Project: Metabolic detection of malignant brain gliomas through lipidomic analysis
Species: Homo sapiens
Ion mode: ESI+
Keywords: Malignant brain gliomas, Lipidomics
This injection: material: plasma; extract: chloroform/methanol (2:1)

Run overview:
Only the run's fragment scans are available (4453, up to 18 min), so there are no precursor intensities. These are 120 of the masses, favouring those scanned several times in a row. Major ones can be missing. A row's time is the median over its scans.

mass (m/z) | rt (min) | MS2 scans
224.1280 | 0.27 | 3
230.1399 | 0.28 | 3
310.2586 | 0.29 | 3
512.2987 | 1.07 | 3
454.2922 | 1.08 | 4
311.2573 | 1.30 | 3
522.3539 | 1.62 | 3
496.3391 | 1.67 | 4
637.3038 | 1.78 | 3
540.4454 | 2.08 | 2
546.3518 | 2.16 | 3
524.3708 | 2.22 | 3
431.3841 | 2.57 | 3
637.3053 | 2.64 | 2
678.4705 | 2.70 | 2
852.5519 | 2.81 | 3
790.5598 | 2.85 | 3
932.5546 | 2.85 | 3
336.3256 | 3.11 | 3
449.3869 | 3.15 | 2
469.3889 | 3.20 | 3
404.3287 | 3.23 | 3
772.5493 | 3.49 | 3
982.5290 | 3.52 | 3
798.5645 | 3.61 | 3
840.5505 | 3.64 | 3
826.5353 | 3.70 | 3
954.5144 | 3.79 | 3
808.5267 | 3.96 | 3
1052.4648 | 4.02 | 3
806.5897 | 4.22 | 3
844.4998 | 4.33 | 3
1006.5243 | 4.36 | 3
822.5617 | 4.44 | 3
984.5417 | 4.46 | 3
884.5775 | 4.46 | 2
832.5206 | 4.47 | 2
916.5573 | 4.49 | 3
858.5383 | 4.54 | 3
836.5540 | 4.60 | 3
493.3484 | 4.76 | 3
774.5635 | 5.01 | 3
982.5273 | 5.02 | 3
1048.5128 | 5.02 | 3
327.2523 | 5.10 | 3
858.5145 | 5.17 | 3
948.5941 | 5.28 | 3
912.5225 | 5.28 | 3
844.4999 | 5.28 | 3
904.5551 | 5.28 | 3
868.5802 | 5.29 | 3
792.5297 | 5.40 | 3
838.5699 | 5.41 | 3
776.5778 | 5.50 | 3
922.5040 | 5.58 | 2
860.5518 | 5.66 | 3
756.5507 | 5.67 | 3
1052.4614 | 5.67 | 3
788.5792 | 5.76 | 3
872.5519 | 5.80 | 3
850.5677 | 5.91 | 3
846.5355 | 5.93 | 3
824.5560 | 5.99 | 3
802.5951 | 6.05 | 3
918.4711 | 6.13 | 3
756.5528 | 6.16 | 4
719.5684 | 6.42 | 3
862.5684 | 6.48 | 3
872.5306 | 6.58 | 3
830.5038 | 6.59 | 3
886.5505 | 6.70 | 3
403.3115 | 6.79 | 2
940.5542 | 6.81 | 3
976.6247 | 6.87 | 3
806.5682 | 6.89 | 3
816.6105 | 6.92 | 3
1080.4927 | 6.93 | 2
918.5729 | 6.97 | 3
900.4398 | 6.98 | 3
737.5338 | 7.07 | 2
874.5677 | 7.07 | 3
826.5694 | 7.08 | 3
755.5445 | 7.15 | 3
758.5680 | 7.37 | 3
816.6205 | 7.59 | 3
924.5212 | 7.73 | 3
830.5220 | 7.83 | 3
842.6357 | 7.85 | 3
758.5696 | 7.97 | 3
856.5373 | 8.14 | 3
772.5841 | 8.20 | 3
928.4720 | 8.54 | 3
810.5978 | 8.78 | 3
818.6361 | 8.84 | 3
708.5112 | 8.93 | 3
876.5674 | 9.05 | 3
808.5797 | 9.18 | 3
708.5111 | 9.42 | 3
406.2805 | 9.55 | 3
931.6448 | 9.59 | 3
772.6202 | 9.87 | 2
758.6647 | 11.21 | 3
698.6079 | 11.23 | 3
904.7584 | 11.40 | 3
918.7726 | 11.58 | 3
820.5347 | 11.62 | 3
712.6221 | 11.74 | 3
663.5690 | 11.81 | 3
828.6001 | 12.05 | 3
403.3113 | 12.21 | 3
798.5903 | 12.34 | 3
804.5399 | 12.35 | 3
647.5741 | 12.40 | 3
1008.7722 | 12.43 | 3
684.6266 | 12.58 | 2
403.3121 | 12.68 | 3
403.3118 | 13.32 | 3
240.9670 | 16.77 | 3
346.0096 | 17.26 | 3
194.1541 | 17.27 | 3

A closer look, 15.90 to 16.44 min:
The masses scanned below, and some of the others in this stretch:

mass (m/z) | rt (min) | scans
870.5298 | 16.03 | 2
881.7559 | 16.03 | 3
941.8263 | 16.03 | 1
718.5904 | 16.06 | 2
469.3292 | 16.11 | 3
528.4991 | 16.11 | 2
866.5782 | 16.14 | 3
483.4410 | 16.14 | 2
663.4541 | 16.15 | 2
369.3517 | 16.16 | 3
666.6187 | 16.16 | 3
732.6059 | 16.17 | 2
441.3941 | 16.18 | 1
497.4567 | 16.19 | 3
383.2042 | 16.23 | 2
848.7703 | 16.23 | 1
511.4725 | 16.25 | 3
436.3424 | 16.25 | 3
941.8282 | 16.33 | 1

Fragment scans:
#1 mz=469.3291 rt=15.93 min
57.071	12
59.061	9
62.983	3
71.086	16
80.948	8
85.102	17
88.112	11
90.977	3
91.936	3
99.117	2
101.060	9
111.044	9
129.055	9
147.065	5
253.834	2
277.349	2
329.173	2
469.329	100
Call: Tentative composition C28H46NaO4+. Another ion of the same compound would help confirm this. (p = 0.78).
Peak assignments: 57.071 = C4H9+; 71.086 = C5H11+; 85.102 = C6H13+; 99.117 = C7H15+; 101.060 = C5H9O2+; 111.044 = C6H7O2+; 129.055 = C6H9O3+; 147.065 = C6H11O4+; 329.173 = C18H26NaO4+ (C10H20 lost); 469.329 = C28H46NaO4+ (precursor)

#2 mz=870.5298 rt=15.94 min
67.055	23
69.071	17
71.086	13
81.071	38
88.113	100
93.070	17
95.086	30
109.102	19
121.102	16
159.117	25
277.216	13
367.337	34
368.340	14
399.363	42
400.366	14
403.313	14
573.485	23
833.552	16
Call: By mass alone: 159.117 C12H15+, 121.102 C9H13+, 109.102 C8H13+, 95.086 C7H11+, 93.070 C7H9+, 88.113 C5H14N+, 81.071 C6H9+, 71.086 C5H11+, 69.071 C5H9+, 67.055 C5H7+.

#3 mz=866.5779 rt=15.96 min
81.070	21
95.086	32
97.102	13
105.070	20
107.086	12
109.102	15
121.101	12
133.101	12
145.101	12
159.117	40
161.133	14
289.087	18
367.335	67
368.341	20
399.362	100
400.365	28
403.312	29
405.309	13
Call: By mass alone: 161.133 C12H17+, 159.117 C12H15+, 145.101 C11H13+, 133.101 C10H13+, 121.101 C9H13+, 109.102 C8H13+, 107.086 C8H11+, 105.070 C8H9+, 97.102 C7H13+, 95.086 C7H11+, 81.070 C6H9+.

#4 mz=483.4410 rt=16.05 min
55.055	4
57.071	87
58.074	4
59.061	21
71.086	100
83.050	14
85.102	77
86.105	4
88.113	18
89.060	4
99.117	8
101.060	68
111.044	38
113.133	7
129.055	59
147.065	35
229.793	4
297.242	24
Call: C30H59O4+; most likely C30H58O4 as [M+H]+. No structure assigned. (p = 0.98).
Possible structures for C30H58O4 [M+H]+ (probability): bis(10-methylundecyl) hexanedioate, CC(C)CCCCCCCCCOC(=O)CCCCC(=O)OCCCCCCCCCC(C)C (24%); didodecyl hexanedioate, CCCCCCCCCCCCOC(=O)CCCCC(=O)OCCCCCCCCCCCC (9%); bis(2-ethyldecyl) hexanedioate, CCCCCCCCC(CC)COC(=O)CCCCC(=O)OCC(CC)CCCCCCCC (5%); bis(2-butyloctyl) hexanedioate, CCCCCCC(CCCC)COC(=O)CCCCC(=O)OCC(CCCC)CCCCCC (4%); something else (58%)
Peak assignments: 55.055 = C4H7+; 57.071 = C4H9+; 71.086 = C5H11+; 83.050 = C5H7O+; 85.102 = C6H13+; 99.117 = C7H15+; 101.060 = C5H9O2+; 111.044 = C6H7O2+; 113.133 = C8H17+; 129.055 = C6H9O3+; 147.065 = C6H11O4+; 297.242 = C18H33O3+ (C12H26O lost)

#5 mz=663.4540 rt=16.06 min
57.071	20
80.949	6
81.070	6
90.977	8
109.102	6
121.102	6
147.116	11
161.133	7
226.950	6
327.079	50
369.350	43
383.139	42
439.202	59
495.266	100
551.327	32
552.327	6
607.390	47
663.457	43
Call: [M+H]+ of C42H63O4P; probably Tris(2,4-di-tert-butylphenyl)phosphate, CC(C)(C)c1ccc(OP(=O)(Oc2ccc(C(C)(C)C)cc2C(C)(C)C)Oc2ccc(C(C)(C)C)cc2C(C)(C)C)c(C(C)(C)C)c1 or a near isomer. (p = 0.76). Class: Organic phosphoric acids and derivatives.
Possible structures for C42H63O4P [M+H]+ (probability): Tris(2,4-di-tert-butylphenyl)phosphate, CC(C)(C)c1ccc(OP(=O)(Oc2ccc(C(C)(C)C)cc2C(C)(C)C)Oc2ccc(C(C)(C)C)cc2C(C)(C)C)c(C(C)(C)C)c1 (30%); tris(3,5-ditert-butylphenyl) phosphate, CC(C)(C)c1cc(OP(=O)(Oc2cc(C(C)(C)C)cc(C(C)(C)C)c2)Oc2cc(C(C)(C)C)cc(C(C)(C)C)c2)cc(C(C)(C)C)c1 (5%); tris[2-(2,4,4-trimethylpentan-2-yl)phenyl] phosphate, CC(C)(C)CC(C)(C)c1ccccc1OP(=O)(Oc1ccccc1C(C)(C)CC(C)(C)C)Oc1ccccc1C(C)(C)CC(C)(C)C (5%); something else (60%)
Peak assignments: 57.071 = C4H9+; 81.070 = C6H9+; 109.102 = C8H13+; 121.102 = C9H13+; 147.116 = C11H15+; 161.133 = C12H17+; 327.079 = C18H16O4P+; 369.350 = C27H45+; 383.139 = C22H24O4P+; 439.202 = C26H32O4P+; 495.266 = C30H40O4P+ (C12H24 lost); 551.327 = C34H48O4P+ (C8H16 lost); 607.390 = C38H56O4P+ (C4H8 lost); 663.457 = C42H64O4P+ (precursor)

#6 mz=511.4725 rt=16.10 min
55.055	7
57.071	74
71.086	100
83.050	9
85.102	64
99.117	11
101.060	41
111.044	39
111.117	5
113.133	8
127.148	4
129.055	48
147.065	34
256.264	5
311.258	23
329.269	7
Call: Composition C32H63O4+; not identified further. (p = 0.99).
Peak assignments: 55.055 = C4H7+; 57.071 = C4H9+; 71.086 = C5H11+; 83.050 = C5H7O+; 85.102 = C6H13+; 99.117 = C7H15+; 101.060 = C5H9O2+; 111.044 = C6H7O2+; 111.117 = C8H15+; 113.133 = C8H17+; 127.148 = C9H19+; 129.055 = C6H9O3+; 147.065 = C6H11O4+; 311.258 = C19H35O3+; 329.269 = C19H37O4+ (C13H26 lost)

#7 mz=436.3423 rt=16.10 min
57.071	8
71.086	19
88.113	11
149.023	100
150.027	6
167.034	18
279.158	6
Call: C26H46NO4+; most likely C26H42O4 as [M+NH4]+. No structure assigned. (p = 0.91).
Possible structures for C26H42O4 [M+NH4]+ (probability): Dinonyl phthalate, CCCCCCCCCOC(=O)c1ccccc1C(=O)OCCCCCCCCC (11%); Octyl decyl phthalate, CCCCCCCCCCOC(=O)c1ccccc1C(=O)OCCCCCCCC (5%); 1-O-heptyl 2-O-undecyl benzene-1,2-dicarboxylate, CCCCCCCCCCCOC(=O)c1ccccc1C(=O)OCCCCCCC (4%); bis(2-ethylheptyl) benzene-1,2-dicarboxylate, CCCCCC(CC)COC(=O)c1ccccc1C(=O)OCC(CC)CCCCC (3%); something else (77%)
Peak assignments: 57.071 = C4H9+; 71.086 = C5H11+; 149.023 = C8H5O3+; 167.034 = C8H7O4+; 279.158 = C16H23O4+ (C10H23N lost)

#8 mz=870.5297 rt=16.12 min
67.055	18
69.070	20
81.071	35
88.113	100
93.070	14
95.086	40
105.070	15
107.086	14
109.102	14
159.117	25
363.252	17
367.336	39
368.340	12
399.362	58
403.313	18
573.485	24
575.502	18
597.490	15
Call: By mass alone: 159.117 C12H15+, 109.102 C8H13+, 107.086 C8H11+, 105.070 C8H9+, 95.086 C7H11+, 93.070 C7H9+, 88.113 C5H14N+, 81.071 C6H9+, 69.070 C5H9+, 67.055 C5H7+.

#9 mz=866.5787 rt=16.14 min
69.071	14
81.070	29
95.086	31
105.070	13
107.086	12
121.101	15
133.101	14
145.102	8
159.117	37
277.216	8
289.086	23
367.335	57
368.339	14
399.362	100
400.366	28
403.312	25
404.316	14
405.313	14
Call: By mass alone: 159.117 C12H15+, 145.102 C11H13+, 133.101 C10H13+, 121.101 C9H13+, 107.086 C8H11+, 105.070 C8H9+, 95.086 C7H11+, 81.070 C6H9+, 69.071 C5H9+.

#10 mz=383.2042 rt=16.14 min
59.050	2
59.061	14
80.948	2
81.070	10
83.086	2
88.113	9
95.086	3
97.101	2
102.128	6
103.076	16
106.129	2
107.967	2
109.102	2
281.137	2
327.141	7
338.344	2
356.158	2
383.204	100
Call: Tentatively Tributyl citrate, CCCCOC(=O)CC(O)(CC(=O)OCCCC)C(=O)OCCCC (C18H32O7, [M+Na]+). (p = 0.69).
Possible structures for C18H32O7 [M+Na]+ (probability): Tributyl citrate, CCCCOC(=O)CC(O)(CC(=O)OCCCC)C(=O)OCCCC (69%); something else (31%)
Peak assignments: 59.050 = C3H7O+; 81.070 = C6H9+; 83.086 = C6H11+; 95.086 = C7H11+; 97.101 = C7H13+; 103.076 = C5H11O2+; 109.102 = C8H13+; 281.137 = C13H22NaO5+ (C5H10O2 lost); 327.141 = C14H24NaO7+ (C4H8 lost); 383.204 = C18H32NaO7+ (precursor)

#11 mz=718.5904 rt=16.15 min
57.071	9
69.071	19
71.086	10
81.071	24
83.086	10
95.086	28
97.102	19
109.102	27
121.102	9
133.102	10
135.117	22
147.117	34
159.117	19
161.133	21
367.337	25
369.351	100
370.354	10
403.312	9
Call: By mass alone: 161.133 C12H17+, 159.117 C12H15+, 147.117 C11H15+, 135.117 C10H15+, 133.102 C10H13+, 121.102 C9H13+, 109.102 C8H13+, 97.102 C7H13+, 95.086 C7H11+, 83.086 C6H11+, 81.071 C6H9+, 71.086 C5H11+, 69.071 C5H9+, 57.071 C4H9+.

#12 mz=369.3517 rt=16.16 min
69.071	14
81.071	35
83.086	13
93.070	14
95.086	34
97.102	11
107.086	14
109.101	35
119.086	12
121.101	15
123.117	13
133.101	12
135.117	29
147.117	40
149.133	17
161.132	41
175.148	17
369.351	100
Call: Composition C27H45+; not identified further. Possibly formed in the source. (p = 1.00).
Peak assignments: 69.071 = C5H9+; 81.071 = C6H9+; 83.086 = C6H11+; 93.070 = C7H9+; 95.086 = C7H11+; 97.102 = C7H13+; 107.086 = C8H11+; 109.101 = C8H13+; 119.086 = C9H11+; 121.101 = C9H13+; 123.117 = C9H15+; 133.101 = C10H13+; 135.117 = C10H15+; 147.117 = C11H15+; 149.133 = C11H17+; 161.132 = C12H17+; 175.148 = C13H19+ (C14H26 lost); 369.351 = C27H45+ (precursor)

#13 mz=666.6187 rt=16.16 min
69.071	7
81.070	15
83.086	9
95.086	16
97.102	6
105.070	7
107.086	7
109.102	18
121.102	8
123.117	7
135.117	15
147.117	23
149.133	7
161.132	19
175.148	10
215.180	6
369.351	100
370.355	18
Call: CE 18:2, C45H76O2, [M+NH4]+; cholesteryl ester by its class-specific fragments.
Peak assignments: 69.071 = C5H9+; 81.070 = C6H9+; 83.086 = C6H11+; 95.086 = C7H11+; 97.102 = C7H13+; 105.070 = C8H9+; 107.086 = C8H11+; 109.102 = C8H13+; 121.102 = C9H13+; 123.117 = C9H15+; 135.117 = C10H15+; 147.117 = C11H15+; 149.133 = C11H17+; 161.132 = C12H17+; 175.148 = C13H19+; 215.180 = C16H23+; 369.351 = C27H45+

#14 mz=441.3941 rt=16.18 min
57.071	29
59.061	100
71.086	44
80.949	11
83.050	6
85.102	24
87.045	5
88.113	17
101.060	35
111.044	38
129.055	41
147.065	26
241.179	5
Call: C27H53O4+; most likely C27H52O4 as [M+H]+. No structure assigned. (p = 0.90). Class: Fatty Acyls.
Possible structures for C27H52O4 [M+H]+ (probability): CCCCCCCCCCCCCOC(=O)CCCCC(=O)OCCCCCCCC (in silico) (14%); something else (86%)
Peak assignments: 57.071 = C4H9+; 71.086 = C5H11+; 83.050 = C5H7O+; 85.102 = C6H13+; 87.045 = C4H7O2+; 101.060 = C5H9O2+; 111.044 = C6H7O2+; 129.055 = C6H9O3+; 147.065 = C6H11O4+; 241.179 = C14H25O3+

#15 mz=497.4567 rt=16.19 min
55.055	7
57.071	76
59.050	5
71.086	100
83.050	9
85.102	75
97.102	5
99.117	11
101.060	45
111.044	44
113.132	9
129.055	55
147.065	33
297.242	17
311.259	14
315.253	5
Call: Composition C31H61O4+; not identified further. (p = 0.98).
Peak assignments: 55.055 = C4H7+; 57.071 = C4H9+; 59.050 = C3H7O+; 71.086 = C5H11+; 83.050 = C5H7O+; 85.102 = C6H13+; 97.102 = C7H13+; 99.117 = C7H15+; 101.060 = C5H9O2+; 111.044 = C6H7O2+; 113.132 = C8H17+; 129.055 = C6H9O3+; 147.065 = C6H11O4+; 297.242 = C18H33O3+; 311.259 = C19H35O3+ (C12H26O lost); 315.253 = C18H35O4+ (C13H26 lost)

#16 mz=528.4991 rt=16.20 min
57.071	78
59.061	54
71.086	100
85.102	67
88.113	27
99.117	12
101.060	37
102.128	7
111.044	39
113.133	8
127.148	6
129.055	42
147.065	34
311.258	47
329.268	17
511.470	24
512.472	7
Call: Composition C32H66NO4+; not identified further. (p = 0.95). Class: Fatty Acyls.
Peak assignments: 57.071 = C4H9+; 71.086 = C5H11+; 85.102 = C6H13+; 99.117 = C7H15+; 101.060 = C5H9O2+; 111.044 = C6H7O2+; 113.133 = C8H17+; 127.148 = C9H19+; 129.055 = C6H9O3+; 147.065 = C6H11O4+; 329.268 = C19H37O4+ (C13H29N lost)

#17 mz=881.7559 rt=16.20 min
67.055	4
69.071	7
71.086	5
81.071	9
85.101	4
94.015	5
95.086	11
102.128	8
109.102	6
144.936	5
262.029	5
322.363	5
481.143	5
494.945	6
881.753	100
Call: C55H102NaO6+; most likely C55H102O6 as [M+Na]+. No structure assigned. A better scan would help confirm this. (p = 0.82).
Peak assignments: 67.055 = C5H7+; 69.071 = C5H9+; 71.086 = C5H11+; 81.071 = C6H9+; 85.101 = C6H13+; 95.086 = C7H11+; 109.102 = C8H13+; 881.753 = C55H102NaO6+ (precursor)

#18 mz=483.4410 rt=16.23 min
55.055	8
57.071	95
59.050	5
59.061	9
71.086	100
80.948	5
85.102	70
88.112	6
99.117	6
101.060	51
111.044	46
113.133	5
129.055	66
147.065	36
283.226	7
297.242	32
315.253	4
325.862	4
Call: C30H59O4+; most likely C30H58O4 as [M+H]+. No structure assigned. (p = 0.98).
Possible structures for C30H58O4 [M+H]+ (probability): bis(10-methylundecyl) hexanedioate, CC(C)CCCCCCCCCOC(=O)CCCCC(=O)OCCCCCCCCCC(C)C (24%); didodecyl hexanedioate, CCCCCCCCCCCCOC(=O)CCCCC(=O)OCCCCCCCCCCCC (9%); bis(2-ethyldecyl) hexanedioate, CCCCCCCCC(CC)COC(=O)CCCCC(=O)OCC(CC)CCCCCCCC (5%); bis(2-butyloctyl) hexanedioate, CCCCCCC(CCCC)COC(=O)CCCCC(=O)OCC(CCCC)CCCCCC (4%); something else (58%)
Peak assignments: 55.055 = C4H7+; 57.071 = C4H9+; 59.050 = C3H7O+; 71.086 = C5H11+; 85.102 = C6H13+; 99.117 = C7H15+; 101.060 = C5H9O2+; 111.044 = C6H7O2+; 113.133 = C8H17+; 129.055 = C6H9O3+; 147.065 = C6H11O4+; 283.226 = C17H31O3+; 297.242 = C18H33O3+ (C12H26O lost); 315.253 = C18H35O4+ (C12H24 lost)

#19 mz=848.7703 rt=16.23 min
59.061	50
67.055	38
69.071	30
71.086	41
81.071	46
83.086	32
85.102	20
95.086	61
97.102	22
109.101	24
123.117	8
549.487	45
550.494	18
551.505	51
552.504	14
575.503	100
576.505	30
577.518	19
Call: [M+NH4]+ of TG 50:2, C53H98O6 (rule-based lipid annotation).
Peak assignments: 67.055 = C5H7+; 69.071 = C5H9+; 71.086 = C5H11+; 81.071 = C6H9+; 83.086 = C6H11+; 85.102 = C6H13+; 95.086 = C7H11+; 97.102 = C7H13+; 109.101 = C8H13+; 123.117 = C9H15+; 549.487 = C35H65O4+; 551.505 = C35H67O4+; 552.504 = C34H66NO4+; 575.503 = C37H67O4+; 577.518 = C37H69O4+

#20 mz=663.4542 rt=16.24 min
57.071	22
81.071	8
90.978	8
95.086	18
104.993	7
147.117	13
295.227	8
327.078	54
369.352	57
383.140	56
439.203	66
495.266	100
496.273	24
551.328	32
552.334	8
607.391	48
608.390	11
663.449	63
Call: C42H63O4P, [M+H]+: Tris(2,4-di-tert-butylphenyl)phosphate or an isomer (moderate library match). CC(C)(C)c1ccc(OP(=O)(Oc2ccc(C(C)(C)C)cc2C(C)(C)C)Oc2ccc(C(C)(C)C)cc2C(C)(C)C)c(C(C)(C)C)c1.
Peak assignments: 327.078 = C18H16O4P+; 383.140 = C22H24O4P+; 439.203 = C26H32O4P+; 495.266 = C30H40O4P+ (C12H24 lost); 551.328 = C34H48O4P+ (C8H16 lost); 607.391 = C38H56O4P+ (C4H8 lost); 663.449 = C42H64O4P+ (precursor)

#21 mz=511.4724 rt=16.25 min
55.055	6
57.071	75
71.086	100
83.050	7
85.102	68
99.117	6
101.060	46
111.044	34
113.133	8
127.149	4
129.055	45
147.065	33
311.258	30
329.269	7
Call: Composition C32H63O4+; not identified further. (p = 0.99).
Peak assignments: 55.055 = C4H7+; 57.071 = C4H9+; 71.086 = C5H11+; 83.050 = C5H7O+; 85.102 = C6H13+; 99.117 = C7H15+; 101.060 = C5H9O2+; 111.044 = C6H7O2+; 113.133 = C8H17+; 127.149 = C9H19+; 129.055 = C6H9O3+; 147.065 = C6H11O4+; 311.258 = C19H35O3+; 329.269 = C19H37O4+ (C13H26 lost)

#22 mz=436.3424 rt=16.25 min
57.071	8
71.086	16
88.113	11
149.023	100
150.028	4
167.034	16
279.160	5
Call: C26H46NO4+; most likely C26H42O4 as [M+NH4]+. No structure assigned. (p = 0.91).
Possible structures for C26H42O4 [M+NH4]+ (probability): Dinonyl phthalate, CCCCCCCCCOC(=O)c1ccccc1C(=O)OCCCCCCCCC (11%); Octyl decyl phthalate, CCCCCCCCCCOC(=O)c1ccccc1C(=O)OCCCCCCCC (5%); 1-O-heptyl 2-O-undecyl benzene-1,2-dicarboxylate, CCCCCCCCCCCOC(=O)c1ccccc1C(=O)OCCCCCCC (4%); bis(2-ethylheptyl) benzene-1,2-dicarboxylate, CCCCCC(CC)COC(=O)c1ccccc1C(=O)OCC(CC)CCCCC (3%); something else (77%)
Peak assignments: 57.071 = C4H9+; 71.086 = C5H11+; 149.023 = C8H5O3+; 167.034 = C8H7O4+; 279.160 = C16H23O4+ (C10H23N lost)

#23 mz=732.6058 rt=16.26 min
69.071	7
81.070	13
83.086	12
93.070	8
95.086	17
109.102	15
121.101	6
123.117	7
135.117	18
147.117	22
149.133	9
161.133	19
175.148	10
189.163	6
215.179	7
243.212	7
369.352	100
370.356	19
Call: By mass alone: 161.133 C12H17+, 149.133 C11H17+, 147.117 C11H15+, 135.117 C10H15+, 123.117 C9H15+, 121.101 C9H13+, 109.102 C8H13+, 95.086 C7H11+, 93.070 C7H9+, 83.086 C6H11+, 81.070 C6H9+, 69.071 C5H9+.

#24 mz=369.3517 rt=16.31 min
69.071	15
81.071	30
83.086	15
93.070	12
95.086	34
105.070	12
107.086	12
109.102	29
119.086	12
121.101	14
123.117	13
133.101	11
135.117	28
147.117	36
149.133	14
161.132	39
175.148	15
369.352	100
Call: Composition C27H45+; not identified further. (p = 1.00). Class: Steroids and steroid derivatives. Possibly formed in the source.
Peak assignments: 69.071 = C5H9+; 81.071 = C6H9+; 83.086 = C6H11+; 93.070 = C7H9+; 95.086 = C7H11+; 105.070 = C8H9+; 107.086 = C8H11+; 109.102 = C8H13+; 119.086 = C9H11+; 121.101 = C9H13+; 123.117 = C9H15+; 133.101 = C10H13+; 135.117 = C10H15+; 147.117 = C11H15+; 149.133 = C11H17+; 161.132 = C12H17+; 175.148 = C13H19+ (C14H26 lost); 369.352 = C27H45+ (precursor)

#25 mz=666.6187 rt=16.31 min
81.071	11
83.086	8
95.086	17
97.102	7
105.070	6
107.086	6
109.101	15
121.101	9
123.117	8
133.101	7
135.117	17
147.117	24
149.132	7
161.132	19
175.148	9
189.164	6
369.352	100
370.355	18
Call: Level 3: CE 18:2 | C45H76O2 | [M+NH4]+.
Peak assignments: 81.071 = C6H9+; 83.086 = C6H11+; 95.086 = C7H11+; 97.102 = C7H13+; 105.070 = C8H9+; 107.086 = C8H11+; 109.101 = C8H13+; 121.101 = C9H13+; 123.117 = C9H15+; 133.101 = C10H13+; 135.117 = C10H15+; 147.117 = C11H15+; 149.132 = C11H17+; 161.132 = C12H17+; 175.148 = C13H19+; 189.164 = C14H21+; 369.352 = C27H45+

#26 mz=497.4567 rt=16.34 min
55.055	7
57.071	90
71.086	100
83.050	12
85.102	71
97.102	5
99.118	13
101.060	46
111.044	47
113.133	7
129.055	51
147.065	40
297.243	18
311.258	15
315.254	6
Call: Composition C31H61O4+; not identified further. (p = 0.98).
Peak assignments: 55.055 = C4H7+; 57.071 = C4H9+; 71.086 = C5H11+; 83.050 = C5H7O+; 85.102 = C6H13+; 97.102 = C7H13+; 99.118 = C7H15+; 101.060 = C5H9O2+; 111.044 = C6H7O2+; 113.133 = C8H17+; 129.055 = C6H9O3+; 147.065 = C6H11O4+; 297.243 = C18H33O3+; 311.258 = C19H35O3+ (C12H26O lost); 315.254 = C18H35O4+ (C13H26 lost)

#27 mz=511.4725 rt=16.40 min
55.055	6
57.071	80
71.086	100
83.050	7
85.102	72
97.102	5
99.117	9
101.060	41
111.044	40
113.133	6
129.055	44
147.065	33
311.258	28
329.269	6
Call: Composition C32H63O4+; not identified further. (p = 0.99).
Peak assignments: 55.055 = C4H7+; 57.071 = C4H9+; 71.086 = C5H11+; 83.050 = C5H7O+; 85.102 = C6H13+; 97.102 = C7H13+; 99.117 = C7H15+; 101.060 = C5H9O2+; 111.044 = C6H7O2+; 113.133 = C8H17+; 129.055 = C6H9O3+; 147.065 = C6H11O4+; 311.258 = C19H35O3+; 329.269 = C19H37O4+ (C13H26 lost)

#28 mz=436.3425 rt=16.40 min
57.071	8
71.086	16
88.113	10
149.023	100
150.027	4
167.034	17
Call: C26H46NO4+; most likely C26H42O4 as [M+NH4]+. No structure assigned. (p = 0.92).
Possible structures for C26H42O4 [M+NH4]+ (probability): Dinonyl phthalate, CCCCCCCCCOC(=O)c1ccccc1C(=O)OCCCCCCCCC (11%); Octyl decyl phthalate, CCCCCCCCCCOC(=O)c1ccccc1C(=O)OCCCCCCCC (5%); 1-O-heptyl 2-O-undecyl benzene-1,2-dicarboxylate, CCCCCCCCCCCOC(=O)c1ccccc1C(=O)OCCCCCCC (4%); bis(2-ethylheptyl) benzene-1,2-dicarboxylate, CCCCCC(CC)COC(=O)c1ccccc1C(=O)OCC(CC)CCCCC (3%); something else (77%)
Peak assignments: 57.071 = C4H9+; 71.086 = C5H11+; 149.023 = C8H5O3+; 167.034 = C8H7O4+

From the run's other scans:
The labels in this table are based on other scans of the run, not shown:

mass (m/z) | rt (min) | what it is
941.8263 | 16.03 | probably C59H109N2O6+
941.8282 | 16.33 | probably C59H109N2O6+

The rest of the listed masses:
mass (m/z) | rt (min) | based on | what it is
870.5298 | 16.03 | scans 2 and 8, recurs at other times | unknown (perhaps background, or a peak's tail)
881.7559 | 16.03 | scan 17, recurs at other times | probably C55H102O6 [M+Na]+ (perhaps background, or a peak's tail)
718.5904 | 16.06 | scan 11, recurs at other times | unknown (perhaps background, or a peak's tail)
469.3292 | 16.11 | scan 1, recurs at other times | tentatively C28H46NaO4+ (perhaps background, or a peak's tail)
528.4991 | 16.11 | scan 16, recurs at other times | C32H66NO4+ (perhaps background, or a peak's tail)
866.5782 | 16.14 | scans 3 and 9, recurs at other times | unknown (perhaps background, or a peak's tail)
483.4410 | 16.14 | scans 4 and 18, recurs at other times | probably C30H58O4 [M+H]+ (perhaps background, or a peak's tail)
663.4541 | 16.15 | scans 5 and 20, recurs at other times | likely Tris(2,4-di-tert-butylphenyl)phosphate or an isomer, C42H63O4P [M+H]+, usually a lab contaminant (perhaps background, or a peak's tail)
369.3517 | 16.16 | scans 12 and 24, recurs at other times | C27H45+ (perhaps background, or a peak's tail)
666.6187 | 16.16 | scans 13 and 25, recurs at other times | CE 18:2, C45H76O2 [M+NH4]+ (perhaps background, or a peak's tail)
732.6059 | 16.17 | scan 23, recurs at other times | unknown (perhaps background, or a peak's tail)
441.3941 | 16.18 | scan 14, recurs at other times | probably C27H52O4 [M+H]+ (perhaps background, or a peak's tail)
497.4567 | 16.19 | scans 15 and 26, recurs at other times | C31H61O4+ (perhaps background, or a peak's tail)
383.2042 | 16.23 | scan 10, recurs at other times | tentatively Tributyl citrate, C18H32O7 [M+Na]+, usually a lab contaminant (perhaps background, or a peak's tail)
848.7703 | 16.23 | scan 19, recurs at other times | TG 50:2, C53H98O6 [M+NH4]+ (perhaps background, or a peak's tail)
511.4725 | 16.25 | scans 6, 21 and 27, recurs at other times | C32H63O4+ (perhaps background, or a peak's tail)
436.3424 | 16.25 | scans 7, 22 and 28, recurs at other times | probably C26H42O4 [M+NH4]+ (perhaps background, or a peak's tail)